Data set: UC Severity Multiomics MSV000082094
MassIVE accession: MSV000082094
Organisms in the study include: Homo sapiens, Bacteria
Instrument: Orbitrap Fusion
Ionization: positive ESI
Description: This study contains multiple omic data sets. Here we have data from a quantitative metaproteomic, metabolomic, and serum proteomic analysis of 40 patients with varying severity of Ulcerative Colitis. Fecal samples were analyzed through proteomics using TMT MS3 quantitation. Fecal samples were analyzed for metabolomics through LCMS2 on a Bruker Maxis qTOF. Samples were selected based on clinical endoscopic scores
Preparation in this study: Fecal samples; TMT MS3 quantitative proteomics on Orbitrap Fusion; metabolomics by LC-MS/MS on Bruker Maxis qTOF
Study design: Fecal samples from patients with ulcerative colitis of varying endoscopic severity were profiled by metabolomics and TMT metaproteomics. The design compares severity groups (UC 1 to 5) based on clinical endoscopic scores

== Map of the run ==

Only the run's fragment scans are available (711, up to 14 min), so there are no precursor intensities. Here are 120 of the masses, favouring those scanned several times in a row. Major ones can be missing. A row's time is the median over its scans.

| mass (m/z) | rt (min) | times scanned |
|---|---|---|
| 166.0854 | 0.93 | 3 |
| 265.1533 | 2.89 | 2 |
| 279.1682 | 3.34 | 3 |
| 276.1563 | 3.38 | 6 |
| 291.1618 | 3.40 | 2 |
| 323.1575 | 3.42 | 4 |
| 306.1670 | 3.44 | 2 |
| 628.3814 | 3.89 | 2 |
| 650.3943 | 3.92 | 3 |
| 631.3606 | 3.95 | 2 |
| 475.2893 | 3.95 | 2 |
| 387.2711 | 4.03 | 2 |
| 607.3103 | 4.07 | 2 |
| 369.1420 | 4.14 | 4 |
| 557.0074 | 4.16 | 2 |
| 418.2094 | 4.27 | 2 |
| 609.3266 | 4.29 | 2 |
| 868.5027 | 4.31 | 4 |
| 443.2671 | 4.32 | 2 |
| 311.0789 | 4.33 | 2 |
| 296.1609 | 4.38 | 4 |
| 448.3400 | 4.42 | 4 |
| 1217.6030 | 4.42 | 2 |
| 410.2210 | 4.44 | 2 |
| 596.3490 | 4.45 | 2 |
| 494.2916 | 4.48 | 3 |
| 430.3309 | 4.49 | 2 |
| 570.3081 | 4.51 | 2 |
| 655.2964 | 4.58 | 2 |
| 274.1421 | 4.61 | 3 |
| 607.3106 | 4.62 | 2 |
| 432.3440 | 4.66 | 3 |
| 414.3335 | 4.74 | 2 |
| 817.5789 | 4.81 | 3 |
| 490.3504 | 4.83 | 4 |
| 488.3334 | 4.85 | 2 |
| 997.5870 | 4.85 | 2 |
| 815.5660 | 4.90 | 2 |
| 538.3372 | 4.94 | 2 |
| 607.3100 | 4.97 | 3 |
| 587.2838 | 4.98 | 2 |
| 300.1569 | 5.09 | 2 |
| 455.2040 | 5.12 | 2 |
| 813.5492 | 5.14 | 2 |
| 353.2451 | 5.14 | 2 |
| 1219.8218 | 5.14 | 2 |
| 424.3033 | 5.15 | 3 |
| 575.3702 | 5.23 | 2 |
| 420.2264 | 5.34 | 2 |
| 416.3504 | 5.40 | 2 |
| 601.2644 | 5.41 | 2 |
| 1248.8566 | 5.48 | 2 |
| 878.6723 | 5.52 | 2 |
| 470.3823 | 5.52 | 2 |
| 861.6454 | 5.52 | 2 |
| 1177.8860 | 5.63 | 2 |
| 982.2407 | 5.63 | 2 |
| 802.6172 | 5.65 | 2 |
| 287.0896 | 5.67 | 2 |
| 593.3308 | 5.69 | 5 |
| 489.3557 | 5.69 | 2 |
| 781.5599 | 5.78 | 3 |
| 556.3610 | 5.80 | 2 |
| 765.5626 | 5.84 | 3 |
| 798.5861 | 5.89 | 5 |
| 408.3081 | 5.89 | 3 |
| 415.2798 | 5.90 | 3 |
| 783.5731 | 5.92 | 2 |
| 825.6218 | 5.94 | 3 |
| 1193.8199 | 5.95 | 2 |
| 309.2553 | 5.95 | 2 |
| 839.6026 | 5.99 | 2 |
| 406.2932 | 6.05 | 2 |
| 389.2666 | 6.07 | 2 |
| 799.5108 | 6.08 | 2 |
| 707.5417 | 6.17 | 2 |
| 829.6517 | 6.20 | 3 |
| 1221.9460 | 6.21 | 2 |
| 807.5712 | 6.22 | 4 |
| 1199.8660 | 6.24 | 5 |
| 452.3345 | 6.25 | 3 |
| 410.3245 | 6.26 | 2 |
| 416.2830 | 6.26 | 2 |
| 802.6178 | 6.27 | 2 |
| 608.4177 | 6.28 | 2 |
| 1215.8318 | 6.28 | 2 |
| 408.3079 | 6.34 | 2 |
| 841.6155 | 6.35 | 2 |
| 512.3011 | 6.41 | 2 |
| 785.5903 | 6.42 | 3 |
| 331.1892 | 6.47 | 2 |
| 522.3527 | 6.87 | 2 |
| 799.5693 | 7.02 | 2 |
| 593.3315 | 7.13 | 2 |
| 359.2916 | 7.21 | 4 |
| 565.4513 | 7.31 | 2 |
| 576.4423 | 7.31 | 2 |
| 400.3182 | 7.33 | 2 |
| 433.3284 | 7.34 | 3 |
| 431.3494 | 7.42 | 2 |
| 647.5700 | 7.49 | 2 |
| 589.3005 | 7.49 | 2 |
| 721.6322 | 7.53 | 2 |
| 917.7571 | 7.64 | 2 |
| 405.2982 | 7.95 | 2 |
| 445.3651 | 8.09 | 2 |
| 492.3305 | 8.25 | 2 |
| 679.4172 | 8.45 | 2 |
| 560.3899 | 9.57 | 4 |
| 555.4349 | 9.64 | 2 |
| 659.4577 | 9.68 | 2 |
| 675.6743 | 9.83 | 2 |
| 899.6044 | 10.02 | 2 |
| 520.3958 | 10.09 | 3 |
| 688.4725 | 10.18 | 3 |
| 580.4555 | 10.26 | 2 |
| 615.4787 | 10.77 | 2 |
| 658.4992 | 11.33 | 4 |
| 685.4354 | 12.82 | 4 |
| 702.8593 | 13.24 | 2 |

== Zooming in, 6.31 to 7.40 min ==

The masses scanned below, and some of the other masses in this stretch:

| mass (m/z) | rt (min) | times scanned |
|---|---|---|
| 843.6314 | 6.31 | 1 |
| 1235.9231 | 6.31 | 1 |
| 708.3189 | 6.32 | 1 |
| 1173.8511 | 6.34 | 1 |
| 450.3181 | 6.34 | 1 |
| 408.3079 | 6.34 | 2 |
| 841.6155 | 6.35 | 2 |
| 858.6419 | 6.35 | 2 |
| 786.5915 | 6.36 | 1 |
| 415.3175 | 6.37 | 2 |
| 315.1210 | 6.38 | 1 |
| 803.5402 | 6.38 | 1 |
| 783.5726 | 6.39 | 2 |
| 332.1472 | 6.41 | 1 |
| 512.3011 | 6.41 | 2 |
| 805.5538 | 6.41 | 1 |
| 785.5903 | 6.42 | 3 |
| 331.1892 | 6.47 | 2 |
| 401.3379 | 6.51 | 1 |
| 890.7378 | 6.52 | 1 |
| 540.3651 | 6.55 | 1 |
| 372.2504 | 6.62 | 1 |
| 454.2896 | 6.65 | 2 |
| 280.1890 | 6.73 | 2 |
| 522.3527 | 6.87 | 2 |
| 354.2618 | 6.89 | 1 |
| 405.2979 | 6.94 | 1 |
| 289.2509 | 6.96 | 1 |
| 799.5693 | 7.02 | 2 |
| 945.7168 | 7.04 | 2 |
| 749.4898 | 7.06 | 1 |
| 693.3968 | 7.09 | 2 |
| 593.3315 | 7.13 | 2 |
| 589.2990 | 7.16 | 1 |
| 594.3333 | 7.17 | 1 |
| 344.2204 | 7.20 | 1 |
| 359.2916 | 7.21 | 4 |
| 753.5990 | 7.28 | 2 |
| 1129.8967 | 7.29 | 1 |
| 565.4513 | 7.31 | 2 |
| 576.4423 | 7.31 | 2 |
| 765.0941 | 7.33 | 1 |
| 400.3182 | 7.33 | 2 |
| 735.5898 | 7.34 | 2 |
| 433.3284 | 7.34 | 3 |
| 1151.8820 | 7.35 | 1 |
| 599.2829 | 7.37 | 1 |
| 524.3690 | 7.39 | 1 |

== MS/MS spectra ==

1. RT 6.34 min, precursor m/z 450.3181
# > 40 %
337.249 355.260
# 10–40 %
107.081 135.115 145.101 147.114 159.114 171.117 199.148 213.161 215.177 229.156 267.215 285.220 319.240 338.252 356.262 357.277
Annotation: C26H44NO5+; most likely C26H40O5 as [M+NH4]+. No structure assigned. Likely class: Steroids and steroid derivatives.
Fragment ions:
357.277: C24H37O2+
355.260: C24H35O2+
337.249: C24H33O+
319.240: C24H31+
285.220: C20H29O+
213.161: C16H21+
199.148: C15H19+
145.101: C11H13+

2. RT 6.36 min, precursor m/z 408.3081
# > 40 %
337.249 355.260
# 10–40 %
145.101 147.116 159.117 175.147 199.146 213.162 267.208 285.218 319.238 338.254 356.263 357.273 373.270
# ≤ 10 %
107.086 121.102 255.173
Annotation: [M+NH4]+ of C24H38O4; a weak lead is 7alpha-hydroxy-3-oxo-5beta-cholan-24-oate, CC(CCC(=O)O)C1CCC2C3C(O)CC4CC(=O)CCC4(C)C3CCC12C or something close to it. Likely class: Steroids and steroid derivatives.
Fragment ions:
373.270: C24H37O3+
355.260: C24H35O2+
337.249: C24H33O+
213.162: C16H21+
199.146: C15H19+
175.147: C13H19+
159.117: C12H15+
147.116: C11H15+
145.101: C11H13+
107.086: C8H11+
Candidates for C24H38O4 [M+NH4]+, with the chance of each:
7alpha-hydroxy-3-oxo-5beta-cholan-24-oate, CC(CCC(=O)O)C1CCC2C3C(O)CC4CC(=O)CCC4(C)C3CCC12C (0.40)
12alpha-hydroxy-3-oxo-5beta-cholan-24-oate, CC(CCC(=O)O)C1CCC2C3CCC4CC(=O)CCC4(C)C3CC(O)C12C (0.24)
3beta-Hydroxy-11-oxo-5beta-cholan-24-oic Acid, CC(CCC(=O)O)C1CCC2C3CCC4CC(O)CCC4(C)C3C(=O)CC12C (0.06)
CC(CCC(=O)O)C1CCC2C3CC(=O)C4CC(O)CCC4(C)C3CCC12C (0.05)
something else (0.25)

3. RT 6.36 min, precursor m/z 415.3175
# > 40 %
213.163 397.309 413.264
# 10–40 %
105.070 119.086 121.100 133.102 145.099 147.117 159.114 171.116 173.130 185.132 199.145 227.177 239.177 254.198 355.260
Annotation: Composition C27H43O3+; not identified further. Likely class: Steroids and steroid derivatives.
Fragment ions:
397.309: C27H41O2+
355.260: C24H35O2+
239.177: C18H23+
227.177: C17H23+
213.163: C16H21+
185.132: C14H17+
171.116: C13H15+
147.117: C11H15+
121.100: C9H13+
119.086: C9H11+
105.070: C8H9+

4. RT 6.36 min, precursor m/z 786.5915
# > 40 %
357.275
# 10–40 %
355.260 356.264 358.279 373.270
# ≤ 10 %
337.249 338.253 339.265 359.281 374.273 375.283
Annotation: Composition C48H81O8+; not identified further. What was isolated is the M+1 isotope of that ion.

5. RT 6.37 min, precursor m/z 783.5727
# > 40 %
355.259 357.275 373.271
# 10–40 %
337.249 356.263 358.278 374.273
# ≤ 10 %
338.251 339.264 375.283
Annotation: [M+H]+ of C48H78O8; a weak lead is CC(CCC(=O)O)C1CCC2C3C(O)CC4CC(OC(=O)CCC(C)C5CCC6C7C(O)CC8CC(O)CCC8(C)C7CC(O)C56C)CCC4(C)C3CCC12C or something close to it.
Fragment ions:
373.271: C24H37O3+
357.275: C24H37O2+
355.259: C24H35O2+
337.249: C24H33O+
Candidates for C48H78O8 [M+H]+, with the chance of each:
CC(CCC(=O)O)C1CCC2C3C(O)CC4CC(OC(=O)CCC(C)C5CCC6C7C(O)CC8CC(O)CCC8(C)C7CC(O)C56C)CCC4(C)C3CCC12C (0.38)
CC(CCC(=O)OC1CCC2(C)C(C1)CC(O)C1C2CC(O)C2(C)C(C(C)CCC(=O)O)CCC12)C1CCC2C3CCC4CC(O)CCC4(C)C3CC(O)C12C (0.10)
CC(CCC(=O)OC1CCC2(C)C(C1)CC(O)C1C2CC(O)C2(C)C(C(C)CCC(=O)O)CCC12)C1CCC2C3C(O)CC4CC(O)CCC4(C)C3CCC12C (0.07)
something else (0.45)

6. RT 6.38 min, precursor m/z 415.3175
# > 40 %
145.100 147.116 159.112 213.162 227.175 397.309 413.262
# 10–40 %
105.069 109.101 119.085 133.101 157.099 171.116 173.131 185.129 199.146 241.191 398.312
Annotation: Composition C27H43O3+; not identified further.

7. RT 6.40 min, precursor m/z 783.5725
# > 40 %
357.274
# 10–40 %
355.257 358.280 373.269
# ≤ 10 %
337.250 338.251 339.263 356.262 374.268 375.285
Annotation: Ion formula probably C48H79O8+. A better scan would help confirm this. Some main peaks are unassigned, so the spectrum may be mixed.

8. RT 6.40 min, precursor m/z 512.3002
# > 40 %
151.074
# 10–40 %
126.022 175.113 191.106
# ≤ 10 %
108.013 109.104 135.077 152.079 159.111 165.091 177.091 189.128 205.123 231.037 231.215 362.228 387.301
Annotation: C27H46NO6S+; most likely C27H45NO6S as [M+H]+. No structure assigned.
Fragment ions:
191.106: C12H15O2+
175.113: C9H19OS+
151.074: C9H11O2+
126.022: C2H8NO3S+
Candidates for C27H45NO6S [M+H]+, with the chance of each:
Cc1c(O)cc2c(c1C)OC(C)(CCCC(C)CCCC(C)CCC(=O)NCCS(=O)(=O)O)CC2 (in silico) (0.17)
something else (0.83)

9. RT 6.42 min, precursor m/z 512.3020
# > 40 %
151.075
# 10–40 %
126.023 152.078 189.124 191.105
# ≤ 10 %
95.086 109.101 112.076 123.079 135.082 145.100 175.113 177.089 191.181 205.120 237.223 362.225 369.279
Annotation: Ion formula probably C27H46NO6S+.
Fragment ions:
191.105: C12H15O2+
177.089: C11H13O2+
175.113: C9H19OS+
151.075: C9H11O2+
145.100: C11H13+
112.076: C6H10NO+
109.101: C8H13+

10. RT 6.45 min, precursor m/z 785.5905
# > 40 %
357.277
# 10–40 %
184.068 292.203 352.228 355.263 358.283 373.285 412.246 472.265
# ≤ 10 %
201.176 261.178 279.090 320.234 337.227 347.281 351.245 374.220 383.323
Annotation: Composition C48H81O8+; not identified further. A better scan would help confirm this.
Fragment ions:
373.285: C28H37+
357.277: C24H37O2+
355.263: C24H35O2+
292.203: C18H28O3+•

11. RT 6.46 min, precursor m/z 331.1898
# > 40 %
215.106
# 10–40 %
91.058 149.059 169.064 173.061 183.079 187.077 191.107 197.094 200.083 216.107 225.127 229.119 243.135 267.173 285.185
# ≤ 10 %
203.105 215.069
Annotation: Tentatively Carnosol, CC(C)c1cc2c(c(O)c1O)C13CCCC(C)(C)C1CC2OC3=O (C20H26O4, [M+H]+). Likely class: Prenol lipids.
Fragment ions:
267.173: C19H23O+
225.127: C16H17O+
215.106: C14H15O2+
215.069: C13H11O3+
203.105: C13H15O2+
200.083: C13H12O2+•
197.094: C14H13O+
183.079: C13H11O+
169.064: C12H9O+
149.059: C9H9O2+
Candidates for C20H26O4 [M+H]+, with the chance of each:
Carnosol, CC(C)c1cc2c(c(O)c1O)C13CCCC(C)(C)C1CC2OC3=O (0.61)
CC(C)c1cc2c(c(O)c1O)C1C3CCC(C)(C)C1CC2OC3=O (0.05)
CC(C)c1cc(O)c2c(c1O)C1CC3C(C)(C)CCCC23C(=O)O1 (0.04)
CC(C)C1=CC(=O)C2=C(CCC3C(C)(C)CCCC23C(=O)O)C1=O (0.03)
something else (0.27)

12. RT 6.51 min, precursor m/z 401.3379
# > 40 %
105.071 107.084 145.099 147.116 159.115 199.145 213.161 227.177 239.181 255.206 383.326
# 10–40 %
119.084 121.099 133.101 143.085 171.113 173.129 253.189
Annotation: Composition C27H45O2+; not identified further. Some main peaks are unassigned, so the spectrum may be mixed.

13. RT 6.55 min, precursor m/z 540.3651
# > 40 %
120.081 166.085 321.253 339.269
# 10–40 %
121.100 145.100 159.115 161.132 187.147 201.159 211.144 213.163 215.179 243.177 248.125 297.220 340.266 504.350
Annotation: Tentatively Phe-DCA, CC(CCC(=O)NC(Cc1ccccc1)C(=O)O)C1CCC2C3CCC4CC(O)CCC4(C)C3CC(O)C12C (C33H49NO5, [M+H]+). Likely class: Steroids and steroid derivatives.
Fragment ions:
297.220: C21H29O+
215.179: C16H23+
213.163: C16H21+
187.147: C14H19+
166.085: C9H12NO2+
161.132: C12H17+
159.115: C12H15+
145.100: C11H13+
121.100: C9H13+
120.081: C8H10N+
Candidates for C33H49NO5 [M+H]+, with the chance of each:
Phe-DCA, CC(CCC(=O)NC(Cc1ccccc1)C(=O)O)C1CCC2C3CCC4CC(O)CCC4(C)C3CC(O)C12C (0.70)
Phenylalanine conjugated chenodeoxycholic acid, CC(CCC(=O)NC(Cc1ccccc1)C(=O)O)C1CCC2C3C(O)CC4CC(O)CCC4(C)C3CCC12C (0.04)
something else (0.26)

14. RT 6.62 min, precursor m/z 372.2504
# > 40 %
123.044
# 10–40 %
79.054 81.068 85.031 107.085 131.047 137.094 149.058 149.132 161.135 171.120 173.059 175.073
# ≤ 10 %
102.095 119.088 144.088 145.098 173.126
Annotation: Composition C23H34NO3+; not identified further. A better scan would help confirm this.

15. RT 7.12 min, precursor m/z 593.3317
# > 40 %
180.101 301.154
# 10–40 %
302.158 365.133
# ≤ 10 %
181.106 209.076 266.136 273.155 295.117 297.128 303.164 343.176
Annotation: C33H45N4O6+; most likely C33H44N4O6 as [M+H]+. No structure assigned. Likely class: Tetrapyrroles and derivatives. A better scan would help confirm this.
Fragment ions:
365.133: C20H19N3O4+•
301.154: C17H21N2O3+
209.076: C6H13N2O6+
180.101: C10H14NO2+

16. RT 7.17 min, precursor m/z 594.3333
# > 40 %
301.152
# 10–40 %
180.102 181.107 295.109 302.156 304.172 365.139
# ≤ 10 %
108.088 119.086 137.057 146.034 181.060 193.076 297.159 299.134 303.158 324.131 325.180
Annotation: Ion formula probably C33H45N4O6+. What was isolated is the M+1 isotope of that ion.

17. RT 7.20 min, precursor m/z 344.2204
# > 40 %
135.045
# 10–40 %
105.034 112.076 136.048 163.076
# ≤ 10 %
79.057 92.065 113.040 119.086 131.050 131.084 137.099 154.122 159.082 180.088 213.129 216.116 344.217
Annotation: Ion formula probably C21H30NO3+. A better scan would help confirm this.

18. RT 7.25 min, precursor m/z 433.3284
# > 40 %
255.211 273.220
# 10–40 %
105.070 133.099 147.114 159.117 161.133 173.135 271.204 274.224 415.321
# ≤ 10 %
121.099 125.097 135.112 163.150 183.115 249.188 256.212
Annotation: [M+H]+ of C27H44O4; a weak lead is Gitogenin, CC1CCC2(OC1)OC1CC3C4CCC5CC(O)C(O)CC5(C)C4CCC3(C)C1C2C or something close to it. A better scan would help confirm this.
Fragment ions:
415.321: C27H43O3+
273.220: C19H29O+
271.204: C19H27O+
255.211: C19H27+
183.115: C14H15+
159.117: C12H15+
105.070: C8H9+
Candidates for C27H44O4 [M+H]+, with the chance of each:
Gitogenin, CC1CCC2(OC1)OC1CC3C4CCC5CC(O)C(O)CC5(C)C4CCC3(C)C1C2C (0.35)
Rockogenin, CC1CCC2(OC1)OC1CC3C4CCC5CC(O)CCC5(C)C4CC(O)C3(C)C1C2C (0.06)
Chlorogenin, CC1CCC2(OC1)OC1CC3C4CC(O)C5CC(O)CCC5(C)C4CCC3(C)C1C2C (0.05)
5beta-spirostan-1beta,3alpha-diol, CC1CCC2(OC1)OC1CC3C4CCC5CC(O)CC(O)C5(C)C4CCC3(C)C1C2C (0.04)
something else (0.50)

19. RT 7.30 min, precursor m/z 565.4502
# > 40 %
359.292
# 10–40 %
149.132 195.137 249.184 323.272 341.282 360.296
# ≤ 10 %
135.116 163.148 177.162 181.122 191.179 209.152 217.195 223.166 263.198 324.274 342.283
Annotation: Fragments with one fitting formula: 149.132 C11H17+, 135.116 C10H15+.

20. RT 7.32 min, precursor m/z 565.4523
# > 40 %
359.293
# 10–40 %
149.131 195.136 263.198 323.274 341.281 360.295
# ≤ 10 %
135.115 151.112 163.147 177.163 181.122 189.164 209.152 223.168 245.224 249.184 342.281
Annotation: Fragments with one fitting formula: 163.147 C12H19+, 149.131 C11H17+.

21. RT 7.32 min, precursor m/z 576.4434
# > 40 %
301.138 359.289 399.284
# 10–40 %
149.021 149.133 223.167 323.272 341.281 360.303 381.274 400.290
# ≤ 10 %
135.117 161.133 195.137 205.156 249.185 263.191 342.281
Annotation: Fragments with one fitting formula: 135.117 C10H15+.

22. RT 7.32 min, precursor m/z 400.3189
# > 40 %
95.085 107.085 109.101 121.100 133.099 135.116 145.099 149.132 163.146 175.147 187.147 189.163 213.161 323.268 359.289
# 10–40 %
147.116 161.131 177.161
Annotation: Candidate ion formulas, none certain: C26H42NO2+, score 0.64. The first would be C26H41NO2 as [M+H]+. If C26H42NO2+: fragments: 213.161 C16H21+, 189.163 C14H21+, 187.147 C14H19+, 175.147 C13H19+, 161.131 C12H17+, 149.132 C11H17+, 147.116 C11H15+, 135.116 C10H15+, 121.100 C9H13+, 109.101 C8H13+, 107.085 C8H11+, 95.085 C7H11+.

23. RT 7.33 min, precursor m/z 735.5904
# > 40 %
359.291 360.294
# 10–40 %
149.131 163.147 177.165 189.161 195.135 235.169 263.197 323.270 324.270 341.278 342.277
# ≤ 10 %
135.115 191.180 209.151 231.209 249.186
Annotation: Ion formula probably C48H79O5+. A better scan would help confirm this.
Fragment ions:
359.291: C24H39O2+
323.270: C24H35+
235.169: C15H23O2+
231.209: C17H27+
209.151: C13H21O2+
163.147: C12H19+
149.131: C11H17+

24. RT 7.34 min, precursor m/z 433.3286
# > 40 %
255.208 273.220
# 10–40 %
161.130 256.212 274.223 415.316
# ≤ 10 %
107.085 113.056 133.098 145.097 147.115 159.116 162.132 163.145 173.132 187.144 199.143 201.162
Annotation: Composition C27H45O4+; not identified further. A better scan would help confirm this. Some main peaks are unassigned, so the spectrum may be mixed.

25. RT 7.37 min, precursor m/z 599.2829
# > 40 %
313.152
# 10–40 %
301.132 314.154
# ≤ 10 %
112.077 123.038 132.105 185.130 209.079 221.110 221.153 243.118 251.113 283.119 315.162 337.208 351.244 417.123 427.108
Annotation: C34H39N4O6+; most likely C34H38N4O6 as [M+H]+. No structure assigned. Likely class: Tetrapyrroles and derivatives. A better scan would help confirm this.
Fragment ions:
313.152: C18H21N2O3+
301.132: C20H17N2O+
251.113: C11H15N4O3+
221.153: C14H21O2+
209.079: C11H13O4+
Candidates for C34H38N4O6 [M+H]+, with the chance of each:
C=CC1=C(C)C(=Cc2[nH]c(Cc3[nH]c(C=C4NC(=O)C(C)=C4C=C)c(C)c3CCC(=O)O)c(CCC(=O)OC)c2C)NC1=O (0.06)
C=CC1=C(C)C(=O)NC1=Cc1[nH]c(C(C)c2[nH]c(C=C3NC(=O)C(C)=C3C=C)c(C)c2CCC(=O)O)c(CCC(=O)O)c1C (0.05)
C=CC1=C(C)C(=O)NC1=Cc1[nH]c(Cc2[nH]c(C=C3NC(=O)C(C)=C3C=C)c(C)c2CCC(=O)OC)c(CCC(=O)O)c1C (0.04)
C=CC1=C(C)C(=Cc2[nH]c(Cc3[nH]c(C=C4NC(=O)C(C)=C4C=C)c(C)c3CCC(=O)OC)c(CCC(=O)O)c2C)NC1=O (0.04)
C=CC1=C(C)C(=Cc2[nH]c(C(C)c3[nH]c(C=C4NC(=O)C(C)=C4C=C)c(C)c3CCC(=O)O)c(CCC(=O)O)c2C)NC1=O (in silico) (0.03)
something else (0.78)

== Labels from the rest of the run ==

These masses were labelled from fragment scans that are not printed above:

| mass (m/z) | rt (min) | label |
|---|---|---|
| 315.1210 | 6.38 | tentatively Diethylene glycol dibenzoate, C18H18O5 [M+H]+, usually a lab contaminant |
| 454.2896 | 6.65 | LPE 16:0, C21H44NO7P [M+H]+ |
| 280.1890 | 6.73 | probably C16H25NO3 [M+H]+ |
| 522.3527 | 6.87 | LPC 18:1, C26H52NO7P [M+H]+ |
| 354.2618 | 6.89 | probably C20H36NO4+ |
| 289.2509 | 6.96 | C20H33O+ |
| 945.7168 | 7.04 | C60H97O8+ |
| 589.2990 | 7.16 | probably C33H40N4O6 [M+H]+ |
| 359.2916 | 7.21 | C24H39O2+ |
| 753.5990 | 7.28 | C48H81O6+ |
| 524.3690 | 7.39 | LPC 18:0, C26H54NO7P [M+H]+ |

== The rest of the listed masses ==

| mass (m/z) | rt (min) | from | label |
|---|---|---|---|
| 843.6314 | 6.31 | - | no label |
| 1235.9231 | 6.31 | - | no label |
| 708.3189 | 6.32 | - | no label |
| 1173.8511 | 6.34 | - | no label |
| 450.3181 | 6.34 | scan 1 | probably C26H40O5 [M+NH4]+ |
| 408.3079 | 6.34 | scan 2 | tentatively 7alpha-hydroxy-3-oxo-5beta-cholan-24-oate or an isomer, C24H38O4 [M+NH4]+ |
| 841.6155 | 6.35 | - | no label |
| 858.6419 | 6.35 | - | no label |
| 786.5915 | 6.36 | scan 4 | perhaps an isotope peak of C48H81O8+ |
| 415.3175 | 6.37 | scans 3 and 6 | C27H43O3+ |
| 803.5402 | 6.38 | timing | probably [2M+Na]+ of the molecule that gives 408.3079 (tentatively 7alpha-hydroxy-3-oxo-5beta-cholan-24-oate or an isomer) |
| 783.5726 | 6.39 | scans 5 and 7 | tentatively CC(CCC(=O)O)C1CCC2C3C(O)CC4CC(OC(=O)CCC(C)C5CCC6C7C(O)CC8CC(O)CCC8(C)C7CC(O)C56C)CCC4(C)C3CCC12C or an isomer, C48H78O8 [M+H]+ |
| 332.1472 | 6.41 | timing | probably [M+NH4]+ of the molecule that gives 315.1210 (tentatively Diethylene glycol dibenzoate), usually a lab contaminant |
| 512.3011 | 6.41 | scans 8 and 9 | probably C27H45NO6S [M+H]+ |
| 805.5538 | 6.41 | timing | probably [M+Na]+ of the molecule that gives 783.5726 (C48H78O8) |
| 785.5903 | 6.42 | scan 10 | probably C48H81O8+ |
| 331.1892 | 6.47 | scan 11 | tentatively Carnosol, C20H26O4 [M+H]+ |
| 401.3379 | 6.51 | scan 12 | probably C27H45O2+ (the spectrum may be mixed) |
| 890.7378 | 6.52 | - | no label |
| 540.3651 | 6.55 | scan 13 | tentatively Phe-DCA, C33H49NO5 [M+H]+ |
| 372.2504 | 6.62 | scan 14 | probably C23H34NO3+ |
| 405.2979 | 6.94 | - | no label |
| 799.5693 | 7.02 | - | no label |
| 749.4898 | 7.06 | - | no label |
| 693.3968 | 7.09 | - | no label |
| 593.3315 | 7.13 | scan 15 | probably C33H44N4O6 [M+H]+ |
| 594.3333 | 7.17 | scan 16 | perhaps an isotope peak of C33H45N4O6+ |
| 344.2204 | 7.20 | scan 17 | tentatively C21H30NO3+ |
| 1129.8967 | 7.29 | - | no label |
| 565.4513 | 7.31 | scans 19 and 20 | no label |
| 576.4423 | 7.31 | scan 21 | no label |
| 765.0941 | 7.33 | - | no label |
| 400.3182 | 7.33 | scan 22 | no label |
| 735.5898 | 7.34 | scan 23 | tentatively C48H79O5+ |
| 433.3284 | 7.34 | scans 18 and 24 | tentatively Gitogenin or an isomer, C27H44O4 [M+H]+ |
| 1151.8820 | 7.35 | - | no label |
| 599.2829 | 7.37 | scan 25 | probably C34H38N4O6 [M+H]+ |

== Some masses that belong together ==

- At 6.34 min, 2 masses probably come from one molecule, tentatively 7alpha-hydroxy-3-oxo-5beta-cholan-24-oate or an isomer (C24H38O4): 408.3079 [M+NH4]+ and 803.5402 [2M+Na]+.
- At 6.38 min, 2 masses probably come from one molecule, tentatively Diethylene glycol dibenzoate (C18H18O5), usually a lab contaminant: 315.1210 [M+H]+ and 332.1472 [M+NH4]+.
- At 6.39 min, 2 masses probably come from one molecule, tentatively CC(CCC(=O)O)C1CCC2C3C(O)CC4CC(OC(=O)CCC(C)C5CCC6C7C(O)CC8CC(O)CCC8(C)C7CC(O)C56C)CCC4(C)C3CCC12C or an isomer (C48H78O8): 783.5726 [M+H]+ and 805.5538 [M+Na]+.